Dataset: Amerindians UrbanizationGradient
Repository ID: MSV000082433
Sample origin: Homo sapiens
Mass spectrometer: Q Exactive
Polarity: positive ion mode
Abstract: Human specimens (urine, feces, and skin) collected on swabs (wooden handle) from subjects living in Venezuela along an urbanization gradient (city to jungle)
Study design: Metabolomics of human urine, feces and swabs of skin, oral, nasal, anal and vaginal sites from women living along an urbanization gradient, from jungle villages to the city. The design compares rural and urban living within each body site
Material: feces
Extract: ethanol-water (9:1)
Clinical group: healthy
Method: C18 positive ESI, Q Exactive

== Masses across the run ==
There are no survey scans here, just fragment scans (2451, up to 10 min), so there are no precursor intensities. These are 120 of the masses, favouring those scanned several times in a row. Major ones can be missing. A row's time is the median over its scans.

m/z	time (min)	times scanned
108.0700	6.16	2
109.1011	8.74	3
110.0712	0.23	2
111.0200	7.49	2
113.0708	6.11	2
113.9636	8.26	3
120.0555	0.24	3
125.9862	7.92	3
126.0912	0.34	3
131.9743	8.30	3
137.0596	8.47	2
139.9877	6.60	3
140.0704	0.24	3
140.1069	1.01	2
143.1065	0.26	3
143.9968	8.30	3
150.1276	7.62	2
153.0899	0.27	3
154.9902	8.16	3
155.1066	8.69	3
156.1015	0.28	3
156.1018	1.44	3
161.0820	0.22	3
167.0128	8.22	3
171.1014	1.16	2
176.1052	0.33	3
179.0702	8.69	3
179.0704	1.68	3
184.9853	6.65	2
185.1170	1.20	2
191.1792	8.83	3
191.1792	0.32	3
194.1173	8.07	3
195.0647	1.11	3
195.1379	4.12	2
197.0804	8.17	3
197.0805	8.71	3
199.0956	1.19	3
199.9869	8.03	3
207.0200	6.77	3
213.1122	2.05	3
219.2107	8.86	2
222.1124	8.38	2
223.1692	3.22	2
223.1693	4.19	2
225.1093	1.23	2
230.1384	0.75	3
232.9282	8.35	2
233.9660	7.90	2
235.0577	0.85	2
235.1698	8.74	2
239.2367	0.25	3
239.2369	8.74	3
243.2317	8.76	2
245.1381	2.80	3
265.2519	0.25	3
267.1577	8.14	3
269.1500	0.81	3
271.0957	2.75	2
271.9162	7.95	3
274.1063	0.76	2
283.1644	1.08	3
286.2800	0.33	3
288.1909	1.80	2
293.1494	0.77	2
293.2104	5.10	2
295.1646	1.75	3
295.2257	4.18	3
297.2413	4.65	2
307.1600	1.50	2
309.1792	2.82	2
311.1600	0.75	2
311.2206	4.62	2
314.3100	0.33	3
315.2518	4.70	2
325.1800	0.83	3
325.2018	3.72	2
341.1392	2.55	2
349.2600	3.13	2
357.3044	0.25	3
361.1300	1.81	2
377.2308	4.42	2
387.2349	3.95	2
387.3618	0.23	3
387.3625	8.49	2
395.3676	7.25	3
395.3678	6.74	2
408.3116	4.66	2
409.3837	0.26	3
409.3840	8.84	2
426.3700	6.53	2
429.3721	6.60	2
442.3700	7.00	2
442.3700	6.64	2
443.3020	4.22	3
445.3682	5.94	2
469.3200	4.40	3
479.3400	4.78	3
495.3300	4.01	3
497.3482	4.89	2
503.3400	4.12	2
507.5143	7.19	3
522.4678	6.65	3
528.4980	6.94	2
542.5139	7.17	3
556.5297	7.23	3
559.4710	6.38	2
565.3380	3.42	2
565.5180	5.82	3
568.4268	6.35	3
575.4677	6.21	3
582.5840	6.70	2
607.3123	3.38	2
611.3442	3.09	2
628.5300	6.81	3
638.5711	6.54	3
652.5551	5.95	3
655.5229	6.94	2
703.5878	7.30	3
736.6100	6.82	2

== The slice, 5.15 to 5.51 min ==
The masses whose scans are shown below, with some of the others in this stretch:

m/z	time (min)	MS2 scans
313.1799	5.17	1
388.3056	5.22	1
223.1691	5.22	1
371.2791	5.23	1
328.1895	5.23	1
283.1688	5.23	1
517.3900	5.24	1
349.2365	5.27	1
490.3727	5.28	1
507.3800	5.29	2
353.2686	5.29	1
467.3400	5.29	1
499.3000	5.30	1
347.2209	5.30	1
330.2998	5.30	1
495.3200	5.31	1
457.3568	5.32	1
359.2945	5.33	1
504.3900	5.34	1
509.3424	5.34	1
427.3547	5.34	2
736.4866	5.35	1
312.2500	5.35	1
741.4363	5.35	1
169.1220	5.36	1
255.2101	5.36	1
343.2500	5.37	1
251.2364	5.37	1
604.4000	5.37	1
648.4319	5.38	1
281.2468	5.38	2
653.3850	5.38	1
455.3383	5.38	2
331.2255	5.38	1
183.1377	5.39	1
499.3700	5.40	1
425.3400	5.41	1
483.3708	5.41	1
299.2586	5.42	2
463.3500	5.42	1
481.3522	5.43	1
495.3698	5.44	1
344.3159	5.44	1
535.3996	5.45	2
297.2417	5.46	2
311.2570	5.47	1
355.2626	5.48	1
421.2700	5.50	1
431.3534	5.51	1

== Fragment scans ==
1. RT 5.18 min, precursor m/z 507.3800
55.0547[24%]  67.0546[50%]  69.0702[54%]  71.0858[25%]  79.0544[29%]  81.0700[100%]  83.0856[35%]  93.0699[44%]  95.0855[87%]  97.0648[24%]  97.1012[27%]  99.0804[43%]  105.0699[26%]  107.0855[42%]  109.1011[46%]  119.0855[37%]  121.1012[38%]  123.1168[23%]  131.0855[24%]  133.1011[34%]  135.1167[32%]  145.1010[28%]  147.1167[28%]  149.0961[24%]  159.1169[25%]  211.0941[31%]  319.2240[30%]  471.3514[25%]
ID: Level 3: related to the [M+H-H2O]+ ion of enoxolone, CC1(C(=O)O)CCC2(C)CCC3(C)C(=CC(=O)C4C5(C)CCC(O)C(C)(C)C5CCC43C)C2C1, with +C4H6 (+54.0470 Da). Ion formula C34H51O3+. The link is tentative.
Fragment ions: m/z 55.0547 C4H7+; m/z 67.0546 C5H7+; m/z 69.0702 C5H9+; m/z 79.0544 C6H7+; m/z 81.0700 C6H9+; m/z 83.0856 C6H11+; m/z 93.0699 C7H9+; m/z 95.0855 C7H11+; m/z 105.0699 C8H9+; m/z 107.0855 C8H11+; m/z 109.1011 C8H13+; m/z 119.0855 C9H11+; m/z 123.1168 C9H15+; m/z 131.0855 C10H11+; m/z 145.1010 C11H13+; m/z 147.1167 C11H15+; m/z 149.0961 C10H13O+; m/z 159.1169 C12H15+

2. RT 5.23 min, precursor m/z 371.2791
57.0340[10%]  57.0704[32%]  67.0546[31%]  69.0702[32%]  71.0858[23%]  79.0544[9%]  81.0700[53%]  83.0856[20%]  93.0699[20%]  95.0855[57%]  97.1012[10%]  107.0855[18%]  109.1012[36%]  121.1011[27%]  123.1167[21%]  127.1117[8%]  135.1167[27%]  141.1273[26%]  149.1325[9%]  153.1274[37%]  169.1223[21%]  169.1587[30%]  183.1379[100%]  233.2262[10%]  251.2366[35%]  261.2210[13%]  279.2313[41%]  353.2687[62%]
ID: Tentatively the lipid MG 18:2;O (C21H38O5, [M+H]+).
Fragment ions: m/z 57.0340 C3H5O+; m/z 57.0704 C4H9+; m/z 67.0546 C5H7+; m/z 69.0702 C5H9+; m/z 71.0858 C5H11+; m/z 79.0544 C6H7+; m/z 81.0700 C6H9+; m/z 83.0856 C6H11+; m/z 93.0699 C7H9+; m/z 95.0855 C7H11+; m/z 97.1012 C7H13+; m/z 107.0855 C8H11+; m/z 109.1012 C8H13+; m/z 123.1167 C9H15+; m/z 127.1117 C8H15O+; m/z 141.1273 C9H17O+; m/z 149.1325 C11H17+; m/z 153.1274 C10H17O+; m/z 169.1223 C10H17O2+; m/z 169.1587 C11H21O+; m/z 183.1379 C11H19O2+ (C10H20O3 lost); m/z 233.2262 C17H29+ (C4H10O5 lost); m/z 251.2366 C17H31O+ (C4H8O4 lost); m/z 261.2210 C18H29O+; m/z 279.2313 C18H31O2+ (C3H8O3 lost); m/z 353.2687 C21H37O4+ (H2O lost)

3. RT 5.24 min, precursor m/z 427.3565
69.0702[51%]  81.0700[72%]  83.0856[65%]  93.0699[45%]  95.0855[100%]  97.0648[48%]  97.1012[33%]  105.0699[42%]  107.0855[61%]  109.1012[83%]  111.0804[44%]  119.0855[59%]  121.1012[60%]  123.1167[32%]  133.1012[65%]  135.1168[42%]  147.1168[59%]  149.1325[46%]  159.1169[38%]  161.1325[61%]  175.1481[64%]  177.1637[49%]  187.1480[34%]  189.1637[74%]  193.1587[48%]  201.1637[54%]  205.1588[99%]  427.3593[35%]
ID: The ion is C29H47O2+.
Fragment ions: m/z 69.0702 C5H9+; m/z 81.0700 C6H9+; m/z 83.0856 C6H11+; m/z 93.0699 C7H9+; m/z 95.0855 C7H11+; m/z 97.0648 C6H9O+; m/z 97.1012 C7H13+; m/z 105.0699 C8H9+; m/z 107.0855 C8H11+; m/z 109.1012 C8H13+; m/z 111.0804 C7H11O+; m/z 119.0855 C9H11+; m/z 123.1167 C9H15+; m/z 147.1168 C11H15+; m/z 149.1325 C11H17+; m/z 159.1169 C12H15+; m/z 161.1325 C12H17+; m/z 175.1481 C13H19+; m/z 177.1637 C13H21+; m/z 187.1480 C14H19+; m/z 189.1637 C14H21+; m/z 193.1587 C13H21O+; m/z 201.1637 C15H21+; m/z 205.1588 C14H21O+; m/z 427.3593 C29H47O2+ (precursor)

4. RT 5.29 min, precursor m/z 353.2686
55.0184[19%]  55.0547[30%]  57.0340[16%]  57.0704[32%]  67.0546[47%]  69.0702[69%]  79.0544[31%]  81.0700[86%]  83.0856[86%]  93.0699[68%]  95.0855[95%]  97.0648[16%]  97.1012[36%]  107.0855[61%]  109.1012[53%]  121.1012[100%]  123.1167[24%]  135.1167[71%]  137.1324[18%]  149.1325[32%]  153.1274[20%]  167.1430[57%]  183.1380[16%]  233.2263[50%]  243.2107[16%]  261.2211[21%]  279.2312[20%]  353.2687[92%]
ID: Elutes with scan 2, and together they fit one molecule, C21H38O5, as [M+H]+ there and [M+H-H2O]+ here. So this ion is probably C21H37O4+.
Fragment ions: m/z 55.0184 C3H3O+; m/z 55.0547 C4H7+; m/z 57.0340 C3H5O+; m/z 57.0704 C4H9+; m/z 67.0546 C5H7+; m/z 69.0702 C5H9+; m/z 79.0544 C6H7+; m/z 81.0700 C6H9+; m/z 83.0856 C6H11+; m/z 93.0699 C7H9+; m/z 95.0855 C7H11+; m/z 97.0648 C6H9O+; m/z 97.1012 C7H13+; m/z 107.0855 C8H11+; m/z 109.1012 C8H13+; m/z 123.1167 C9H15+; m/z 137.1324 C10H17+; m/z 149.1325 C11H17+; m/z 153.1274 C10H17O+; m/z 167.1430 C11H19O+ (C10H18O3 lost); m/z 183.1380 C11H19O2+ (C10H18O2 lost); m/z 233.2263 C17H29+ (C4H8O4 lost); m/z 243.2107 C18H27+; m/z 261.2211 C18H29O+ (C3H8O3 lost); m/z 279.2312 C18H31O2+ (C3H6O2 lost); m/z 353.2687 C21H37O4+ (precursor)

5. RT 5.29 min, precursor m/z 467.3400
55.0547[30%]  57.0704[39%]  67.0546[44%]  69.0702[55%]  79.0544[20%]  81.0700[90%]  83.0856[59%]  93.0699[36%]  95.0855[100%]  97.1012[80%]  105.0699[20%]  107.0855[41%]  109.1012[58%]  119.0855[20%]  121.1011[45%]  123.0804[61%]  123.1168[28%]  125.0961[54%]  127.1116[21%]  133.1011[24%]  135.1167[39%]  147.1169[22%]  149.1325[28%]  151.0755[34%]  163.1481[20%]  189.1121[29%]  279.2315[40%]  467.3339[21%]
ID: The ion is C27H47O6+.
Fragment ions: m/z 55.0547 C4H7+; m/z 57.0704 C4H9+; m/z 67.0546 C5H7+; m/z 69.0702 C5H9+; m/z 79.0544 C6H7+; m/z 81.0700 C6H9+; m/z 83.0856 C6H11+; m/z 93.0699 C7H9+; m/z 95.0855 C7H11+; m/z 97.1012 C7H13+; m/z 105.0699 C8H9+; m/z 107.0855 C8H11+; m/z 109.1012 C8H13+; m/z 119.0855 C9H11+; m/z 123.0804 C8H11O+; m/z 123.1168 C9H15+; m/z 125.0961 C8H13O+; m/z 127.1116 C8H15O+; m/z 147.1169 C11H15+; m/z 149.1325 C11H17+; m/z 151.0755 C9H11O2+; m/z 163.1481 C12H19+; m/z 189.1121 C9H17O4+; m/z 279.2315 C18H31O2+ (C9H16O4 lost); m/z 467.3339 C27H47O6+ (precursor)

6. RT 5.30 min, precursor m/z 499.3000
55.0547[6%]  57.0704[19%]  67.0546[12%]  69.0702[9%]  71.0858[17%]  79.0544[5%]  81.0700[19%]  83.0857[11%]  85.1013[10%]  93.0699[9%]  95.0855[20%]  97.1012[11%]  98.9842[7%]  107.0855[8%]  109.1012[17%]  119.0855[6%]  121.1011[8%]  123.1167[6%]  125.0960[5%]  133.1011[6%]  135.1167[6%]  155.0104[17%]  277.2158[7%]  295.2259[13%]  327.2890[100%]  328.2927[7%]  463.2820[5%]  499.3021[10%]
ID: Tentatively the lipid LPG 17:0 (C23H47O9P, [M+H]+).
Fragment ions: m/z 55.0547 C4H7+; m/z 57.0704 C4H9+; m/z 67.0546 C5H7+; m/z 69.0702 C5H9+; m/z 71.0858 C5H11+; m/z 79.0544 C6H7+; m/z 81.0700 C6H9+; m/z 83.0857 C6H11+; m/z 85.1013 C6H13+; m/z 93.0699 C7H9+; m/z 95.0855 C7H11+; m/z 97.1012 C7H13+; m/z 98.9842 H4O4P+; m/z 107.0855 C8H11+; m/z 109.1012 C8H13+; m/z 119.0855 C9H11+; m/z 123.1167 C9H15+; m/z 125.0960 C8H13O+; m/z 155.0104 C3H8O5P+; m/z 327.2890 C20H39O3+ (C3H9O6P lost); m/z 463.2820 C23H44O7P+ (2 H2O lost); m/z 499.3021 C23H48O9P+ (precursor)

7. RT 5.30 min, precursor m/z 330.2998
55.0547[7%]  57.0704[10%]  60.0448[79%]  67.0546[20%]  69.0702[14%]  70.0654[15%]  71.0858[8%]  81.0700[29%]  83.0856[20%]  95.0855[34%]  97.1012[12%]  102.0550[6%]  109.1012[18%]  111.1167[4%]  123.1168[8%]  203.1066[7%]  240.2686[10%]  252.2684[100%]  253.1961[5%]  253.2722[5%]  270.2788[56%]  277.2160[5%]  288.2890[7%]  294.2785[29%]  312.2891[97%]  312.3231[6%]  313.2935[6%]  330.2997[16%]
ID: C19H40NO3+; most likely C19H39NO3 as [M+H]+. No structure assigned. Class: Sphingolipids.
Fragment ions: m/z 55.0547 C4H7+; m/z 57.0704 C4H9+; m/z 60.0448 C2H6NO+; m/z 67.0546 C5H7+; m/z 69.0702 C5H9+; m/z 70.0654 C4H8N+; m/z 71.0858 C5H11+; m/z 81.0700 C6H9+; m/z 83.0856 C6H11+; m/z 95.0855 C7H11+; m/z 97.1012 C7H13+; m/z 102.0550 C4H8NO2+; m/z 109.1012 C8H13+; m/z 123.1168 C9H15+; m/z 240.2686 C16H34N+ (C3H6O3 lost); m/z 252.2684 C17H34N+ (C2H6O3 lost); m/z 270.2788 C17H36NO+ (C2H4O2 lost); m/z 288.2890 C17H38NO2+ (C2H2O lost); m/z 294.2785 C19H36NO+ (2 H2O lost); m/z 312.2891 C19H38NO2+ (H2O lost); m/z 330.2997 C19H40NO3+ (precursor)

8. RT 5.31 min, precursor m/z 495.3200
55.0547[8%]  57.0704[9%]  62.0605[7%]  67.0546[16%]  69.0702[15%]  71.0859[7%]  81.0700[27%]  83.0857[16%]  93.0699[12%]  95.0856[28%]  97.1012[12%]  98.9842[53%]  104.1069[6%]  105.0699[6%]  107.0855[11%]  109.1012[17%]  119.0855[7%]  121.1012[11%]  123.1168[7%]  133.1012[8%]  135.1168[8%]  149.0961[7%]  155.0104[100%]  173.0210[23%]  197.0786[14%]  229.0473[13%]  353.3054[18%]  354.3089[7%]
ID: By mass alone: 123.1168 C9H15+, 119.0855 C9H11+, 109.1012 C8H13+, 107.0855 C8H11+, 105.0699 C8H9+, 104.1069 C5H14NO+, 97.1012 C7H13+, 95.0856 C7H11+, 93.0699 C7H9+, 83.0857 C6H11+, 81.0700 C6H9+, 71.0859 C5H11+, 69.0702 C5H9+, 67.0546 C5H7+, 62.0605 C2H8NO+, 57.0704 C4H9+, 55.0547 C4H7+.

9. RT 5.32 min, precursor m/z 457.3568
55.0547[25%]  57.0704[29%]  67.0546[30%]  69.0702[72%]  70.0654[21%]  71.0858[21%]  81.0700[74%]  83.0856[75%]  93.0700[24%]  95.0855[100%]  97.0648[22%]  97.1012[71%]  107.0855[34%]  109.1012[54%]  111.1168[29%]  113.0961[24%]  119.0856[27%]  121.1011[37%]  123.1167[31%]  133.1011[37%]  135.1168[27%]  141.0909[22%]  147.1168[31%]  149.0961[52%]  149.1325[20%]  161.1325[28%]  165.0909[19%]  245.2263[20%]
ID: By mass alone: 161.1325 C12H17+, 149.1325 C11H17+, 147.1168 C11H15+, 123.1167 C9H15+, 119.0856 C9H11+, 111.1168 C8H15+, 109.1012 C8H13+, 107.0855 C8H11+, 97.1012 C7H13+, 95.0855 C7H11+, 93.0700 C7H9+, 83.0856 C6H11+, 81.0700 C6H9+, 71.0858 C5H11+, 70.0654 C4H8N+, 69.0702 C5H9+, 67.0546 C5H7+, 57.0704 C4H9+, 55.0547 C4H7+.

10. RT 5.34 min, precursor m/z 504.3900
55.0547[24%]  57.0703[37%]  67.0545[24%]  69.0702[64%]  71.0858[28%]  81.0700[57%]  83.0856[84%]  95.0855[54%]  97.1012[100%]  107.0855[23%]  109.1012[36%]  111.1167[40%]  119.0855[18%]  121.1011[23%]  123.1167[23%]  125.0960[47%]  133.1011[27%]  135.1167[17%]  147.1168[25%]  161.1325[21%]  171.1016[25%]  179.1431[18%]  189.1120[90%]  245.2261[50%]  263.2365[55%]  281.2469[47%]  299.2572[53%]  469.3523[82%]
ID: Tentatively 9-(8-carboxyoctanoyloxy)-10-hydroxyoctadecanoic acid, CCCCCCCCC(O)C(CCCCCCCC(=O)O)OC(=O)CCCCCCCC(=O)O or a related isomer (C27H50O7, [M+NH4]+).
Fragment ions: m/z 55.0547 C4H7+; m/z 57.0703 C4H9+; m/z 67.0545 C5H7+; m/z 69.0702 C5H9+; m/z 71.0858 C5H11+; m/z 81.0700 C6H9+; m/z 83.0856 C6H11+; m/z 95.0855 C7H11+; m/z 97.1012 C7H13+; m/z 107.0855 C8H11+; m/z 109.1012 C8H13+; m/z 111.1167 C8H15+; m/z 119.0855 C9H11+; m/z 123.1167 C9H15+; m/z 125.0960 C8H13O+; m/z 147.1168 C11H15+; m/z 161.1325 C12H17+; m/z 171.1016 C9H15O3+; m/z 179.1431 C12H19O+; m/z 189.1120 C9H17O4+; m/z 245.2261 C18H29+; m/z 263.2365 C18H31O+; m/z 281.2469 C18H33O2+; m/z 299.2572 C18H35O3+; m/z 469.3523 C27H49O6+ (H2O + NH3 lost)
Ranked candidates for C27H50O7 [M+NH4]+: 9-(8-carboxyoctanoyloxy)-10-hydroxyoctadecanoic acid, CCCCCCCCC(O)C(CCCCCCCC(=O)O)OC(=O)CCCCCCCC(=O)O (0.32); something else (0.68)

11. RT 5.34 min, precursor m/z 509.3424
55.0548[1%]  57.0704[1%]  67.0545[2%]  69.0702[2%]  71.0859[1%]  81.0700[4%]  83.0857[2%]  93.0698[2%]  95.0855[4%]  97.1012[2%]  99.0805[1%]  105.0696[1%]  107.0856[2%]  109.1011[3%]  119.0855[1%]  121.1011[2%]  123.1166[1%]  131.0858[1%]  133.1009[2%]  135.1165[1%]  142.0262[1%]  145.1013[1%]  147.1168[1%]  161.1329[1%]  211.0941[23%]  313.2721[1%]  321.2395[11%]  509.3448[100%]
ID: Comes out with scan 10, and together they fit one molecule, C27H50O7, as [M+NH4]+ there and [M+Na]+ here. That would make the ion C27H50NaO7+.
Fragment ions: m/z 55.0548 C4H7+; m/z 57.0704 C4H9+; m/z 67.0545 C5H7+; m/z 69.0702 C5H9+; m/z 71.0859 C5H11+; m/z 81.0700 C6H9+; m/z 83.0857 C6H11+; m/z 93.0698 C7H9+; m/z 95.0855 C7H11+; m/z 97.1012 C7H13+; m/z 99.0805 C6H11O+; m/z 105.0696 C8H9+; m/z 107.0856 C8H11+; m/z 109.1011 C8H13+; m/z 119.0855 C9H11+; m/z 123.1166 C9H15+; m/z 131.0858 C10H11+; m/z 145.1013 C11H13+; m/z 147.1168 C11H15+; m/z 161.1329 C12H17+; m/z 211.0941 C9H16NaO4+; m/z 313.2721 C19H37O3+ (C8H13NaO4 lost); m/z 321.2395 C18H34NaO3+ (C9H16O4 lost); m/z 509.3448 C27H50NaO7+ (precursor)

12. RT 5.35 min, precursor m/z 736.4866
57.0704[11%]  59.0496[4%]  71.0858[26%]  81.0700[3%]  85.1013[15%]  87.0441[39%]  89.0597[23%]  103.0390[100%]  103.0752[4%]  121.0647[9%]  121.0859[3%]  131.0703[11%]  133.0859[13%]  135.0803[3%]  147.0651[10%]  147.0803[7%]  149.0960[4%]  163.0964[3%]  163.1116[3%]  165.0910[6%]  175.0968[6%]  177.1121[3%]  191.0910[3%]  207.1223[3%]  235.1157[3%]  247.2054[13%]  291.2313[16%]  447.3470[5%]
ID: C37H70NO13+; most likely C37H66O13 as [M+NH4]+. No structure assigned.
Fragment ions: m/z 57.0704 C4H9+; m/z 71.0858 C5H11+; m/z 85.1013 C6H13+; m/z 87.0441 C4H7O2+; m/z 89.0597 C4H9O2+; m/z 103.0390 C4H7O3+; m/z 121.0647 C8H9O+; m/z 131.0703 C6H11O3+; m/z 147.0651 C6H11O4+; m/z 147.0803 C10H11O+; m/z 165.0910 C10H13O2+; m/z 175.0968 C8H15O4+; m/z 247.2054 C17H27O+; m/z 291.2313 C19H31O2+
Ranked candidates for C37H66O13 [M+NH4]+: CCCCCCCCCc1ccc(OCCOCCOCCOCCOCCOCCOCCOCCOCCOCCOCC(=O)O)cc1 (0.45); CCC(C)CCC(CC)c1ccc(OCCOCCOCCOCCOCCOCCOCCOCCOCCOCCOCC(=O)O)cc1 (0.07); something else (0.48)

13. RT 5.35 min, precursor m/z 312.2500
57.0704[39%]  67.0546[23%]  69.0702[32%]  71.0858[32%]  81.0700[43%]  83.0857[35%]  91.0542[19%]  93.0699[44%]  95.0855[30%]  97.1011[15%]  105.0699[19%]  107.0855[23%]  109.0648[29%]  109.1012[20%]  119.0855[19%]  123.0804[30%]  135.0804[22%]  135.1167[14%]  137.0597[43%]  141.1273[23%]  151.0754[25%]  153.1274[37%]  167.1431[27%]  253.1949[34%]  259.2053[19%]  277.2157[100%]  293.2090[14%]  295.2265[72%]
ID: By mass alone: 109.1012 C8H13+, 107.0855 C8H11+, 105.0699 C8H9+, 97.1011 C7H13+, 95.0855 C7H11+, 93.0699 C7H9+, 91.0542 C7H7+, 83.0857 C6H11+, 81.0700 C6H9+, 71.0858 C5H11+, 69.0702 C5H9+, 67.0546 C5H7+, 57.0704 C4H9+. Formula candidates: C16H35NNaO3+ 0.10.

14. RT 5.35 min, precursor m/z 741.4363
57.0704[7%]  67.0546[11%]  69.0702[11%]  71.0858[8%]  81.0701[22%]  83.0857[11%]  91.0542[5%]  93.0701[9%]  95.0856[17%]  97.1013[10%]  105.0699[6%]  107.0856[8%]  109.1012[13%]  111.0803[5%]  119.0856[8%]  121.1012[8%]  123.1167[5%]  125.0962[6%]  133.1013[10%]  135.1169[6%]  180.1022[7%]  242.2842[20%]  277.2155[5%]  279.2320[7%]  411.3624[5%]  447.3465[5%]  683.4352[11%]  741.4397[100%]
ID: Elutes with scan 12, and the two masses fit one molecule, C37H66O13, as [M+NH4]+ there and [M+Na]+ here. Tentatively CCCCCCCCCc1ccc(OCCOCCOCCOCCOCCOCCOCCOCCOCCOCCOCC(=O)O)cc1 or a related isomer (C37H66O13, [M+Na]+). This ion alone may not settle the call.
Fragment ions: m/z 57.0704 C4H9+; m/z 67.0546 C5H7+; m/z 69.0702 C5H9+; m/z 71.0858 C5H11+; m/z 81.0701 C6H9+; m/z 83.0857 C6H11+; m/z 91.0542 C7H7+; m/z 93.0701 C7H9+; m/z 95.0856 C7H11+; m/z 97.1013 C7H13+; m/z 105.0699 C8H9+; m/z 107.0856 C8H11+; m/z 109.1012 C8H13+; m/z 111.0803 C7H11O+; m/z 119.0856 C9H11+; m/z 123.1167 C9H15+; m/z 125.0962 C8H13O+; m/z 279.2320 C18H31O2+; m/z 741.4397 C37H66NaO13+ (precursor)

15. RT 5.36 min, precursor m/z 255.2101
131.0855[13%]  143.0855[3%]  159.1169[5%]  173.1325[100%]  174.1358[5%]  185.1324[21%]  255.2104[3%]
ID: The ion is C19H27+.
Fragment ions: m/z 131.0855 C10H11+ (C9H16 lost); m/z 159.1169 C12H15+ (C7H12 lost); m/z 173.1325 C13H17+ (C6H10 lost); m/z 185.1324 C14H17+ (C5H10 lost); m/z 255.2104 C19H27+ (precursor)

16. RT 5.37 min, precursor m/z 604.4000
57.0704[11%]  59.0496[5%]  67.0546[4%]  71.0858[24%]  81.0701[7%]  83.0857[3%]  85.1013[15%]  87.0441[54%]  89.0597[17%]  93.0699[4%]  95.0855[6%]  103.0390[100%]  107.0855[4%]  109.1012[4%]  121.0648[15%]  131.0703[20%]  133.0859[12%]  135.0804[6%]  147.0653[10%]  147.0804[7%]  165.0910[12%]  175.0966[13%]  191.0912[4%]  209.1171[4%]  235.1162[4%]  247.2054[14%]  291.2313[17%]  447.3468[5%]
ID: Tentatively CCCCCCCCCc1ccc(OCCOCCOCCOCCOCCOCCOCCOCC(=O)O)cc1 or a related isomer (C31H54O10, [M+NH4]+). Class: Phenol ethers.
Fragment ions: m/z 57.0704 C4H9+; m/z 59.0496 C3H7O+; m/z 71.0858 C5H11+; m/z 81.0701 C6H9+; m/z 85.1013 C6H13+; m/z 87.0441 C4H7O2+; m/z 89.0597 C4H9O2+; m/z 95.0855 C7H11+; m/z 103.0390 C4H7O3+; m/z 107.0855 C8H11+; m/z 121.0648 C8H9O+; m/z 131.0703 C6H11O3+; m/z 135.0804 C9H11O+; m/z 147.0653 C6H11O4+; m/z 147.0804 C10H11O+; m/z 165.0910 C10H13O2+; m/z 175.0966 C8H15O4+; m/z 235.1162 C10H19O6+; m/z 247.2054 C17H27O+; m/z 291.2313 C19H31O2+; m/z 447.3468 C28H47O4+
Ranked candidates for C31H54O10 [M+NH4]+: CCCCCCCCCc1ccc(OCCOCCOCCOCCOCCOCCOCCOCC(=O)O)cc1 (0.39); CCC(C)CCC(CC)c1ccc(OCCOCCOCCOCCOCCOCCOCCOCC(=O)O)cc1 (0.05); CCCCCCC(C)(C)c1ccc(OCCOCCOCCOCCOCCOCCOCCOCC(=O)O)cc1 (in silico) (0.03); something else (0.53)

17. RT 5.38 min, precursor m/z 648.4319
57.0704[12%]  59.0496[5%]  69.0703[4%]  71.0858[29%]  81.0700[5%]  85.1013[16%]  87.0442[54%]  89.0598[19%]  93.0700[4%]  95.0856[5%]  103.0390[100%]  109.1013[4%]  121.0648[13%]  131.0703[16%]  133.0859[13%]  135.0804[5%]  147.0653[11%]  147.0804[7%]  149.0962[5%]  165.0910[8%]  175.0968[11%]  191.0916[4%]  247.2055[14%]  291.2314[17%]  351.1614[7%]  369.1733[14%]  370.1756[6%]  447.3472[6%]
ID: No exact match. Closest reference: Nonoxynol-9, CCCCCCCCCc1ccc(OCCOCCOCCOCCOCCOCCOCCOCCOCCO)cc1 ([M+NH4]+ 634.4525), shifted by +13.9793 (+O -H2). Ion C33H62NO11+, neutral C33H58O11. The link is tentative.
Fragment ions: m/z 57.0704 C4H9+; m/z 71.0858 C5H11+; m/z 85.1013 C6H13+; m/z 87.0442 C4H7O2+; m/z 89.0598 C4H9O2+; m/z 93.0700 C7H9+; m/z 103.0390 C4H7O3+; m/z 121.0648 C8H9O+; m/z 131.0703 C6H11O3+; m/z 135.0804 C9H11O+; m/z 147.0653 C6H11O4+; m/z 147.0804 C10H11O+; m/z 149.0962 C10H13O+; m/z 165.0910 C10H13O2+; m/z 175.0968 C8H15O4+; m/z 191.0916 C8H15O5+; m/z 247.2055 C17H27O+; m/z 291.2314 C19H31O2+

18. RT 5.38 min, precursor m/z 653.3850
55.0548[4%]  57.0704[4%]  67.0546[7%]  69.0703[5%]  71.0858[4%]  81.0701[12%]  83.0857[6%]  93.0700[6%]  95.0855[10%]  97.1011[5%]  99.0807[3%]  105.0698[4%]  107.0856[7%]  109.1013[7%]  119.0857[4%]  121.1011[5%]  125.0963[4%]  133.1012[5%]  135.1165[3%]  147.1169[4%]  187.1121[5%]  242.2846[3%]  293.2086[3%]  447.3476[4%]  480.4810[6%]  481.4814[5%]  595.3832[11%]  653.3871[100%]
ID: Appears at about the same time as scan 17, and together they fit one molecule, C33H58O11, as [M+NH4]+ there and [M+Na]+ here. The ion is then C33H58NaO11+.
Fragment ions: m/z 55.0548 C4H7+; m/z 57.0704 C4H9+; m/z 67.0546 C5H7+; m/z 69.0703 C5H9+; m/z 71.0858 C5H11+; m/z 81.0701 C6H9+; m/z 83.0857 C6H11+; m/z 93.0700 C7H9+; m/z 95.0855 C7H11+; m/z 97.1011 C7H13+; m/z 99.0807 C6H11O+; m/z 105.0698 C8H9+; m/z 107.0856 C8H11+; m/z 109.1013 C8H13+; m/z 119.0857 C9H11+; m/z 125.0963 C8H13O+; m/z 147.1169 C11H15+; m/z 187.1121 C13H15O+; m/z 293.2086 C16H30NaO3+; m/z 653.3871 C33H58NaO11+ (precursor)

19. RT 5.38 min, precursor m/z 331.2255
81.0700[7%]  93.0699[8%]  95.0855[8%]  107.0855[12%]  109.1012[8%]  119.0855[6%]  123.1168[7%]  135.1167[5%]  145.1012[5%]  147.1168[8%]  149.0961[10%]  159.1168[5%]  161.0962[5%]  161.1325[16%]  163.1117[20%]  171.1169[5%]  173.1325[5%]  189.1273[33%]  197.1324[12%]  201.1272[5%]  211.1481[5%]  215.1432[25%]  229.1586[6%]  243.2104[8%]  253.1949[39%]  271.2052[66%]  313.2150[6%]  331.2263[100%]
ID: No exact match. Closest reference: 7-oxo-13-epi-pimara-8,15-dien-18-oic acid, C=CC1(C)CCC2=C(C1)C(=O)CC1C(C)(C(=O)O)CCCC21C ([M+H]+ 317.2111), shifted by +14.0157 (+CH2). Ion C21H31O3+, neutral C21H30O3. Likely change: one more CH2 (methylated form or homolog). The formula is firmer than the structure.
Fragment ions: m/z 93.0699 C7H9+; m/z 95.0855 C7H11+; m/z 107.0855 C8H11+; m/z 109.1012 C8H13+; m/z 123.1168 C9H15+; m/z 145.1012 C11H13+ (C10H18O3 lost); m/z 147.1168 C11H15+ (C10H16O3 lost); m/z 149.0961 C10H13O+ (C11H18O2 lost); m/z 159.1168 C12H15+ (C9H16O3 lost); m/z 161.1325 C12H17+ (C9H14O3 lost); m/z 163.1117 C11H15O+ (C10H16O2 lost); m/z 173.1325 C13H17+ (C8H14O3 lost); m/z 189.1273 C13H17O+ (C8H14O2 lost); m/z 197.1324 C15H17+ (C6H14O3 lost); m/z 201.1272 C14H17O+ (C7H14O2 lost); m/z 211.1481 C16H19+ (C5H12O3 lost); m/z 215.1432 C15H19O+ (C6H12O2 lost); m/z 229.1586 C16H21O+ (C5H10O2 lost); m/z 243.2104 C18H27+ (C3H4O3 lost); m/z 253.1949 C19H25+ (C2H6O3 lost); m/z 271.2052 C19H27O+ (C2H4O2 lost); m/z 313.2150 C21H29O2+ (H2O lost); m/z 331.2263 C21H31O3+ (precursor)

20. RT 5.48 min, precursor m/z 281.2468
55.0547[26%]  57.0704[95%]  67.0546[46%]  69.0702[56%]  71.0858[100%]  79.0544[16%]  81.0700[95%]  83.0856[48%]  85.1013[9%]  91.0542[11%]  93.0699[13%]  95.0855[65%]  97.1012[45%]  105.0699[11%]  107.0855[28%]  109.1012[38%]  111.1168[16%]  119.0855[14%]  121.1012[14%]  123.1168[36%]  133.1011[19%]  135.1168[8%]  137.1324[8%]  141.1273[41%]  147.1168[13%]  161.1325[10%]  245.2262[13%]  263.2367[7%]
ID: The ion is C18H33O2+.
Fragment ions: m/z 55.0547 C4H7+; m/z 57.0704 C4H9+; m/z 67.0546 C5H7+; m/z 69.0702 C5H9+; m/z 71.0858 C5H11+; m/z 79.0544 C6H7+; m/z 81.0700 C6H9+; m/z 83.0856 C6H11+ (C12H22O2 lost); m/z 85.1013 C6H13+ (C12H20O2 lost); m/z 91.0542 C7H7+; m/z 93.0699 C7H9+ (C11H24O2 lost); m/z 95.0855 C7H11+ (C11H22O2 lost); m/z 97.1012 C7H13+ (C11H20O2 lost); m/z 105.0699 C8H9+; m/z 107.0855 C8H11+ (C10H22O2 lost); m/z 109.1012 C8H13+ (C10H20O2 lost); m/z 111.1168 C8H15+ (C10H18O2 lost); m/z 119.0855 C9H11+; m/z 123.1168 C9H15+ (C9H18O2 lost); m/z 137.1324 C10H17+ (C8H16O2 lost); m/z 141.1273 C9H17O+ (C9H16O lost); m/z 147.1168 C11H15+; m/z 245.2262 C18H29+ (2 H2O lost); m/z 263.2367 C18H31O+ (H2O lost)

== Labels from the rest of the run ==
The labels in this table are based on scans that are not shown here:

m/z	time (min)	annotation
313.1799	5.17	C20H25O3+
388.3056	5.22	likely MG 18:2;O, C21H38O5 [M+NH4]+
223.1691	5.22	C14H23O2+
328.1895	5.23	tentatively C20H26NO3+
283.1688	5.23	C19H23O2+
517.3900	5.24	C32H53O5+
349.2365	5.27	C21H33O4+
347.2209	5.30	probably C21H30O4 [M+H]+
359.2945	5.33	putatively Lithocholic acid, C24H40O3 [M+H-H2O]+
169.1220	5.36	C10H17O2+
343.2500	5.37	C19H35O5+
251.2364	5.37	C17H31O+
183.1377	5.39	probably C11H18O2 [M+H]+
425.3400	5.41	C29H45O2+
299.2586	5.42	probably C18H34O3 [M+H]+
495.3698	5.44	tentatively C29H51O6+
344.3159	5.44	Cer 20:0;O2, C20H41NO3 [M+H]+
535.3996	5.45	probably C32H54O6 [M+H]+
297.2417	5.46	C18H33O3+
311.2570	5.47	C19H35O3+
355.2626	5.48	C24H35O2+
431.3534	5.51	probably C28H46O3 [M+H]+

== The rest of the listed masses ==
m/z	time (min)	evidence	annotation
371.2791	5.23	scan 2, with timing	probably [M+H]+ of the molecule that gives 388.3056 (likely MG 18:2;O)
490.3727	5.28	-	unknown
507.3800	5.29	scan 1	C34H51O3+
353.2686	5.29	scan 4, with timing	probably [M+H-H2O]+ of the molecule that gives 388.3056 (likely MG 18:2;O)
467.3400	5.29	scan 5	C27H47O6+
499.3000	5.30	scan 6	tentatively LPG 17:0, C23H47O9P [M+H]+
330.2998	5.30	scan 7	probably C19H39NO3 [M+H]+
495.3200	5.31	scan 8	unknown
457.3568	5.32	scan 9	unknown
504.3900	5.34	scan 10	tentatively 9-(8-carboxyoctanoyloxy)-10-hydroxyoctadecanoic acid or an isomer, C27H50O7 [M+NH4]+
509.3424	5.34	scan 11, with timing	probably [M+Na]+ of the molecule that gives 504.3900 (C27H50O7)
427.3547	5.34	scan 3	C29H47O2+
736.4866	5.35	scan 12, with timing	probably [M+NH4]+ of the molecule that gives 741.4363 (C37H66O13), usually a lab contaminant
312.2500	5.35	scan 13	unknown
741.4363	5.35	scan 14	tentatively CCCCCCCCCc1ccc(OCCOCCOCCOCCOCCOCCOCCOCCOCCOCCOCC(=O)O)cc1 or an isomer, C37H66O13 [M+Na]+, usually a lab contaminant
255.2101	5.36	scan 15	C19H27+
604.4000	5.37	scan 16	tentatively CCCCCCCCCc1ccc(OCCOCCOCCOCCOCCOCCOCCOCC(=O)O)cc1 or an isomer, C31H54O10 [M+NH4]+, usually a lab contaminant
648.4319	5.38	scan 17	probably C33H58O11 [M+NH4]+
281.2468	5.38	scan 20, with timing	probably [M+H-H2O]+ of the molecule that gives 299.2586 (C18H34O3)
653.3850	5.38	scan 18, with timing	probably [M+Na]+ of the molecule that gives 648.4319 (C33H58O11)
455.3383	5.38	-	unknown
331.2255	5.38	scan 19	probably C21H30O3 [M+H]+
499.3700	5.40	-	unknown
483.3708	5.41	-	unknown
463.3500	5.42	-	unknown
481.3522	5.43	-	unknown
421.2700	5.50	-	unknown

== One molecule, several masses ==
- At 5.22 min, 3 masses probably come from one molecule, likely MG 18:2;O (C21H38O5): 388.3056 [M+NH4]+, 371.2791 [M+H]+ and 353.2686 [M+H-H2O]+.
- At 5.34 min, 2 masses probably come from one molecule, tentatively 9-(8-carboxyoctanoyloxy)-10-hydroxyoctadecanoic acid or an isomer (C27H50O7): 504.3900 [M+NH4]+ and 509.3424 [M+Na]+.
- At 5.35 min, 2 masses probably come from one molecule, tentatively CCCCCCCCCc1ccc(OCCOCCOCCOCCOCCOCCOCCOCCOCCOCCOCC(=O)O)cc1 or an isomer (C37H66O13), usually a lab contaminant: 741.4363 [M+Na]+ and 736.4866 [M+NH4]+.
- At 5.38 min, 2 masses probably come from one molecule, C33H58O11: 648.4319 [M+NH4]+ and 653.3850 [M+Na]+.
- At 5.42 min, 2 masses probably come from one molecule, C18H34O3: 299.2586 [M+H]+ and 281.2468 [M+H-H2O]+.